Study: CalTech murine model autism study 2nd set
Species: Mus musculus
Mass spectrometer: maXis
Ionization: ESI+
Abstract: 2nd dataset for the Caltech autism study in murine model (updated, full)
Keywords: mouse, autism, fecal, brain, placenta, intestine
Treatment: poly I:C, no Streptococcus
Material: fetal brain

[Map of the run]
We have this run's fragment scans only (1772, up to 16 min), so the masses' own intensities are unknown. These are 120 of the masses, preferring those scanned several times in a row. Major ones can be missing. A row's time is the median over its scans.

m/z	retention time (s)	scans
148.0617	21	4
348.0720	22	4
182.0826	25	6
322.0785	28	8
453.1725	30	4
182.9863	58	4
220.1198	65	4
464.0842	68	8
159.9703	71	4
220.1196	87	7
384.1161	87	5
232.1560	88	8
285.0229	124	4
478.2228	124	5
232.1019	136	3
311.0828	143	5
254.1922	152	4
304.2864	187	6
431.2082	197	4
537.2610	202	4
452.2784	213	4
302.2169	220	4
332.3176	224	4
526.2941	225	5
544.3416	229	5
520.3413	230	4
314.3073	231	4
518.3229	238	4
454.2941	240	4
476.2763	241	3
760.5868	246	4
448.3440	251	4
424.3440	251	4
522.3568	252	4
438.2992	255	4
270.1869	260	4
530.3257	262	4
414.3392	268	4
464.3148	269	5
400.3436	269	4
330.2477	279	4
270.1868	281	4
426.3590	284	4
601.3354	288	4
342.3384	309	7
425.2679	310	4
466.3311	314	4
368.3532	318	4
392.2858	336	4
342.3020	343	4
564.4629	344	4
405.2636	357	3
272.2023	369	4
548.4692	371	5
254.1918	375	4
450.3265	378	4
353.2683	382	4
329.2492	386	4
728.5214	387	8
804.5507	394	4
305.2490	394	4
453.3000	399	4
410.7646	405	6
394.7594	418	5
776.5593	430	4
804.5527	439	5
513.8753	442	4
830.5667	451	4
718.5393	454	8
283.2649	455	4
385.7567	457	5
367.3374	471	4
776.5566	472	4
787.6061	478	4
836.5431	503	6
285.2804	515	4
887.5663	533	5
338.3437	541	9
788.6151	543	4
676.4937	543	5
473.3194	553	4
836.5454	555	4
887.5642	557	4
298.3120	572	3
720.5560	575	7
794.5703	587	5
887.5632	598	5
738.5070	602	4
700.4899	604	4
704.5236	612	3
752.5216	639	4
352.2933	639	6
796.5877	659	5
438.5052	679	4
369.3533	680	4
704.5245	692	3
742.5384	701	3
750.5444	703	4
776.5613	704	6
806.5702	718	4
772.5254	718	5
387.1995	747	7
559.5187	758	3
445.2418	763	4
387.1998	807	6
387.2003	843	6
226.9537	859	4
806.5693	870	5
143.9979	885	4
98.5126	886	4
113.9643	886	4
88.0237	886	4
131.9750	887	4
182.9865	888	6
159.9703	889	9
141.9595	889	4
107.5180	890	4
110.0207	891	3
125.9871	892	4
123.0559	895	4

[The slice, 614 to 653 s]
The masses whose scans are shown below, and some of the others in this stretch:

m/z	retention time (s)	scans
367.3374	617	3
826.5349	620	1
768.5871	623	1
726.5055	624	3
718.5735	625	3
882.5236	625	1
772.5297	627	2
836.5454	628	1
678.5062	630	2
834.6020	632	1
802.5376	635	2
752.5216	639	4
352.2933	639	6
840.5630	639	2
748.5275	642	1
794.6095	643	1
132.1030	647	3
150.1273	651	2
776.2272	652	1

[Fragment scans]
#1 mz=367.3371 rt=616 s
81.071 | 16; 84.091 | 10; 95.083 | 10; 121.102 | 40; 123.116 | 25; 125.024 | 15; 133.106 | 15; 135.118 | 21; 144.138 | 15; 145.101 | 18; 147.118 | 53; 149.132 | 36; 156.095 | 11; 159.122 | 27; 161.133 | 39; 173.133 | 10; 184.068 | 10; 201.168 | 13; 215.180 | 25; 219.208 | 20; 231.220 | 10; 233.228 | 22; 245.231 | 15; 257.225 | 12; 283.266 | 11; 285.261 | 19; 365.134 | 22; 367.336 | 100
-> Ion formula probably C27H43+. Class: Steroids and steroid derivatives.
Annotated peaks: 367.336 C27H43+ precursor; 285.261 C21H33+ (loss of C6H10); 257.225 C19H29+ (loss of C8H14); 245.231 C18H29+ (loss of C9H14); 233.228 C17H29+ (loss of C10H14); 215.180 C16H23+ (loss of C11H20); 173.133 C13H17+ (loss of C14H26); 161.133 C12H17+; 149.132 C11H17+; 147.118 C11H15+; 145.101 C11H13+; 135.118 C10H15+; 121.102 C9H13+; 81.071 C6H9+

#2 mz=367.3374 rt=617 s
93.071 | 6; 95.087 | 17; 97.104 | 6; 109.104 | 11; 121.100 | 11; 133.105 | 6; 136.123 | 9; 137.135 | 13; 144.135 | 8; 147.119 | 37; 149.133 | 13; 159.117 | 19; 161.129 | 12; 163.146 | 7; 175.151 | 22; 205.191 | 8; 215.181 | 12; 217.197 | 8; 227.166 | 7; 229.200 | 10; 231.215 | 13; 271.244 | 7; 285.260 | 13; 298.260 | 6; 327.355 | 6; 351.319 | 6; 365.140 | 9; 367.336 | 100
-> Ion formula probably C27H43+. Class: Steroids and steroid derivatives.
Annotated peaks: 367.336 C27H43+ precursor; 285.260 C21H33+ (loss of C6H10); 271.244 C20H31+ (loss of C7H12); 231.215 C17H27+ (loss of C10H16); 217.197 C16H25+ (loss of C11H18); 215.181 C16H23+ (loss of C11H20); 175.151 C13H19+ (loss of C14H24); 159.117 C12H15+; 149.133 C11H17+; 147.119 C11H15+; 137.135 C10H17+; 95.087 C7H11+; 93.071 C7H9+

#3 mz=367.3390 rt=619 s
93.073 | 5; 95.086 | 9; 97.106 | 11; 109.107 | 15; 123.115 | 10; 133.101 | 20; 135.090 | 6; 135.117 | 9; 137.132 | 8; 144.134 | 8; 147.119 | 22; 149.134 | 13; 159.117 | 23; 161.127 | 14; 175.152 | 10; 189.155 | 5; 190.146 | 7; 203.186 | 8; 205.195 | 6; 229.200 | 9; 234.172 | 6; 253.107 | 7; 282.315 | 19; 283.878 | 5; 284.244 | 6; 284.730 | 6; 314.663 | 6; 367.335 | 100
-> Ion formula probably C27H43+. This scan alone may not settle the call.

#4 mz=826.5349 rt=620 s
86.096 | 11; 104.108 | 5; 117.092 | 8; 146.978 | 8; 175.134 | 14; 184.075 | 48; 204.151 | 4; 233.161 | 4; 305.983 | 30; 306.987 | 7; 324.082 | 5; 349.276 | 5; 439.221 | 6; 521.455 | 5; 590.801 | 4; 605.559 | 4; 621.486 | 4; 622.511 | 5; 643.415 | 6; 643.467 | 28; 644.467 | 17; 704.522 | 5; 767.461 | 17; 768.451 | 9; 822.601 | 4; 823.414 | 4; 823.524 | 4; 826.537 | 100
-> Ion formula probably C46H78NNaO8P+. Another ion of the same compound would help confirm this.
Annotated peaks: 826.537 C46H78NNaO8P+ precursor; 767.461 C43H69NaO8P+ (loss of C3H9N); 175.134 C9H19O3+; 117.092 C6H13O2+; 104.108 C5H14NO+; 86.096 C5H12N+

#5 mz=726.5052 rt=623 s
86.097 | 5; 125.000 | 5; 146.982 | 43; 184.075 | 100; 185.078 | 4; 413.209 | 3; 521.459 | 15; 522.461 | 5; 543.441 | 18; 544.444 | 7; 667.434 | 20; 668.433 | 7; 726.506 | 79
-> Likely formula C40H72NO8P ([M+H]+, ion C40H73NO8P+). This scan alone may not settle the call.
Annotated peaks: 726.506 C40H73NO8P+ precursor; 668.433 C36H63NO8P+ (loss of C4H10); 667.434 C37H64O8P+ (loss of C3H9N); 521.459 C33H61O4+; 125.000 C2H6O4P+; 86.097 C5H12N+

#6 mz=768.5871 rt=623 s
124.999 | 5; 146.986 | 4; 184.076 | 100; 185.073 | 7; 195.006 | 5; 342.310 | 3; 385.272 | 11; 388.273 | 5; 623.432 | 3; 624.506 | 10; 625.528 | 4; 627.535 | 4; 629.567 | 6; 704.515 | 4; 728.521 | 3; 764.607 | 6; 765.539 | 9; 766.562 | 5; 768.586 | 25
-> Probably PC O-36:4, C44H82NO7P, as [M+H]+.
Annotated peaks: 768.586 C44H83NO7P+ precursor; 629.567 C38H78O4P+ (loss of C6H5NO3); 195.006 C5H8O6P+; 146.986 C4H4O4P+; 124.999 C2H6O4P+

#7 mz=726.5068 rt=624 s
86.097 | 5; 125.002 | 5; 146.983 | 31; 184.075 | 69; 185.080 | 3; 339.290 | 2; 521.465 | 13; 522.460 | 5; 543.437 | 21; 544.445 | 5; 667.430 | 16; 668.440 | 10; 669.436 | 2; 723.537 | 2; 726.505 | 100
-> Likely formula C40H72NO8P ([M+H]+, ion C40H73NO8P+). Class: Glycerophospholipids. This scan alone may not settle the call.
Annotated peaks: 726.505 C40H73NO8P+ precursor; 668.440 C36H63NO8P+ (loss of C4H10); 667.430 C37H64O8P+ (loss of C3H9N); 521.465 C33H61O4+; 86.097 C5H12N+

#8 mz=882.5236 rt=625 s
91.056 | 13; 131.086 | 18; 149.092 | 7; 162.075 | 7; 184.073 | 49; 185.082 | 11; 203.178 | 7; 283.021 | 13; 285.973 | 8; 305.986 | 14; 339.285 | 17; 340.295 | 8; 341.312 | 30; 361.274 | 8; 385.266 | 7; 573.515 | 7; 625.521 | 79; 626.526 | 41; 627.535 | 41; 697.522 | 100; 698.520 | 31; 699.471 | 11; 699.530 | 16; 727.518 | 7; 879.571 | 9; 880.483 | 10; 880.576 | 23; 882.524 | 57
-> Ion formula probably C50H77NO10P+. This scan alone may not settle the call.

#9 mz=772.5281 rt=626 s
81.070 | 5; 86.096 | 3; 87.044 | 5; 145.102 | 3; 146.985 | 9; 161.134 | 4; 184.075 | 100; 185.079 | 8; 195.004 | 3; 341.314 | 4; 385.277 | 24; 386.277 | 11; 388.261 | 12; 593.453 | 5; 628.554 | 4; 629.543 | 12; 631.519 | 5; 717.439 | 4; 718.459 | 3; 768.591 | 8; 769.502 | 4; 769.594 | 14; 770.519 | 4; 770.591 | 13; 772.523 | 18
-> Likely formula C45H74NO7P ([M+H]+, ion C45H75NO7P+). Class: Glycerophospholipids.
Annotated peaks: 388.261 C20H39NO4P+; 161.134 C12H17+; 146.985 C4H4O4P+; 87.044 C4H7O2+; 81.070 C6H9+

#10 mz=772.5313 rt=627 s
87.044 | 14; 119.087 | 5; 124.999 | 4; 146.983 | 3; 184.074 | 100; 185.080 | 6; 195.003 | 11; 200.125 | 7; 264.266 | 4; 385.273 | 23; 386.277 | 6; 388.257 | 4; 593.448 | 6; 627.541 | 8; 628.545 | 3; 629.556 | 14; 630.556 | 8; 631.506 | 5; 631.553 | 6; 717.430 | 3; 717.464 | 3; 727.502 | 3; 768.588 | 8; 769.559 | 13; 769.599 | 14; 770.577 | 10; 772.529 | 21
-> Ion formula probably C45H75NO7P+. Class: Glycerophospholipids.
Annotated peaks: 772.529 C45H75NO7P+ precursor; 631.553 C44H71O2+ (loss of CH4NO5P); 629.556 C41H73O4+ (loss of C4H2NO3P); 627.541 C41H71O4+ (loss of C4H4NO3P); 184.074 C5H15NO4P+; 124.999 C2H6O4P+; 119.087 C9H11+; 87.044 C4H7O2+

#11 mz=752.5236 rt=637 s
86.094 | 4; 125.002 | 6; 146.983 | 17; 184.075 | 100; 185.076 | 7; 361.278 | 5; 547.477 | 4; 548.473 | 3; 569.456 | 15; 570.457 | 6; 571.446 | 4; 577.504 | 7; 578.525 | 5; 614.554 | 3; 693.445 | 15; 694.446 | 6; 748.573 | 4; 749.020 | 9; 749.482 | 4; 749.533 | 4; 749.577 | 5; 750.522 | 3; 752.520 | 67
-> Probably PC 34:5, C42H74NO8P, as [M+H]+.
Annotated peaks: 752.520 C42H75NO8P+ precursor; 547.477 C35H63O4+; 361.278 C23H37O3+; 125.002 C2H6O4P+

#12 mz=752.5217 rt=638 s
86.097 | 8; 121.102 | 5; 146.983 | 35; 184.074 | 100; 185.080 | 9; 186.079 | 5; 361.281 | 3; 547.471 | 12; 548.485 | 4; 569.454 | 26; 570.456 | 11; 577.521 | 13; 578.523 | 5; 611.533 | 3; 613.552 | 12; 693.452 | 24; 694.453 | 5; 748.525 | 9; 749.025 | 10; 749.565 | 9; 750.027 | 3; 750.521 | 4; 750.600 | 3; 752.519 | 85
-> Ion formula probably C42H75NO8P+.
Annotated peaks: 752.519 C42H75NO8P+ precursor; 693.452 C39H66O8P+ (loss of C3H9N); 184.074 C5H15NO4P+; 146.983 C4H4O4P+; 121.102 C9H13+; 86.097 C5H12N+

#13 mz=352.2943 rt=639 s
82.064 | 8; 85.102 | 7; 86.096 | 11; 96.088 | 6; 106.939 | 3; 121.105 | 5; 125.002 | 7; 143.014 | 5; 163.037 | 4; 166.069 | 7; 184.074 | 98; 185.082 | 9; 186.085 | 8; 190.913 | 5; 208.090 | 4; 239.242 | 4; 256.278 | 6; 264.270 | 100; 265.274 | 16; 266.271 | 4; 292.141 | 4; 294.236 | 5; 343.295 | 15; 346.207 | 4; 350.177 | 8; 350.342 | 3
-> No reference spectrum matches. No confident formula. Small ions: 86.096 C5H12N+, 85.102 C6H13+.

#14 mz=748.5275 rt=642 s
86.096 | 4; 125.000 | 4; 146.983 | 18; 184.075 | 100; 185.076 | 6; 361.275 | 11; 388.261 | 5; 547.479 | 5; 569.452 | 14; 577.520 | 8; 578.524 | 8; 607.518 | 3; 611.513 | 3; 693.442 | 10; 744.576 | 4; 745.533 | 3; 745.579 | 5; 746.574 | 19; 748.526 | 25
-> Likely formula C43H74NO7P ([M+H]+, ion C43H75NO7P+). Class: Glycerophospholipids.
Annotated peaks: 748.526 C43H75NO7P+ precursor; 547.479 C35H63O4+; 388.261 C20H39NO4P+; 361.275 C23H37O3+; 125.000 C2H6O4P+; 86.096 C5H12N+

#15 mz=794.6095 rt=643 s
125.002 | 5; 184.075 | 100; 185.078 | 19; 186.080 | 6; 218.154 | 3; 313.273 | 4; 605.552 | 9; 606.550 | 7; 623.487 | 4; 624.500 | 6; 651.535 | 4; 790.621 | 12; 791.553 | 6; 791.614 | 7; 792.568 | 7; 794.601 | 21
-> Likely formula C46H84NO7P ([M+H]+, ion C46H85NO7P+). Class: Glycerophospholipids.
Annotated peaks: 794.601 C46H85NO7P+ precursor; 624.500 C33H71NO7P+ (loss of C13H14); 606.550 C38H72NO4+ (loss of C8H13O3P); 125.002 C2H6O4P+

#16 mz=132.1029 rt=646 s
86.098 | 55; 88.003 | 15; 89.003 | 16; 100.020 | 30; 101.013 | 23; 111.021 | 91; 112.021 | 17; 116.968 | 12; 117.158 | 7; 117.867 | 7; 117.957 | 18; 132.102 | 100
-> Likely formula C6H13NO2 ([M+H]+, ion C6H14NO2+). Some main peaks are unassigned, so the spectrum may be mixed.

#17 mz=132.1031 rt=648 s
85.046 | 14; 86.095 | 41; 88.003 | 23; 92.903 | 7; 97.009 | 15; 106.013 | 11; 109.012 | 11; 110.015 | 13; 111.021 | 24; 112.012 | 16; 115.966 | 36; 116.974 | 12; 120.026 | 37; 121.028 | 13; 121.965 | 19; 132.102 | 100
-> Ion formula C6H14NO2+; adduct and structure open. This scan alone may not settle the call. Some main peaks are unassigned, so the spectrum may be mixed.

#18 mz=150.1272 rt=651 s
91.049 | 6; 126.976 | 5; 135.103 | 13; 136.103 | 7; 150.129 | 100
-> Ion formula C10H16N+; adduct and structure open. This scan alone may not settle the call.

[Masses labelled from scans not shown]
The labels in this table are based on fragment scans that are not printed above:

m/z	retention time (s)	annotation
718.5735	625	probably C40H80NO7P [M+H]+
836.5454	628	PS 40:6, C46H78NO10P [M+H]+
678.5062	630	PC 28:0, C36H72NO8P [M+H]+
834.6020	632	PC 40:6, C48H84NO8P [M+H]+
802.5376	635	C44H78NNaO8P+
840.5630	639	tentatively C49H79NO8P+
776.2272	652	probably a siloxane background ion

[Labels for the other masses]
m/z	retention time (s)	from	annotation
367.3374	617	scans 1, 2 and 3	tentatively C27H43+
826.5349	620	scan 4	tentatively C46H78NNaO8P+
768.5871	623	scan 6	likely PC O-36:4, C44H82NO7P [M+H]+
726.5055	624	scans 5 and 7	probably C40H72NO8P [M+H]+
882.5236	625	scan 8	tentatively C50H77NO10P+
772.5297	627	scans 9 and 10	probably C45H74NO7P [M+H]+
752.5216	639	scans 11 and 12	likely PC 34:5, C42H74NO8P [M+H]+
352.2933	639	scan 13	unknown
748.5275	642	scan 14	probably C43H74NO7P [M+H]+
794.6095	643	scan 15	probably C46H84NO7P [M+H]+
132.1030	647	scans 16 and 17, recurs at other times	probably C6H13NO2 [M+H]+ (the spectrum may be mixed) (perhaps background, or a peak's tail)
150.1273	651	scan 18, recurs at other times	probably C10H16N+ (perhaps background, or a peak's tail)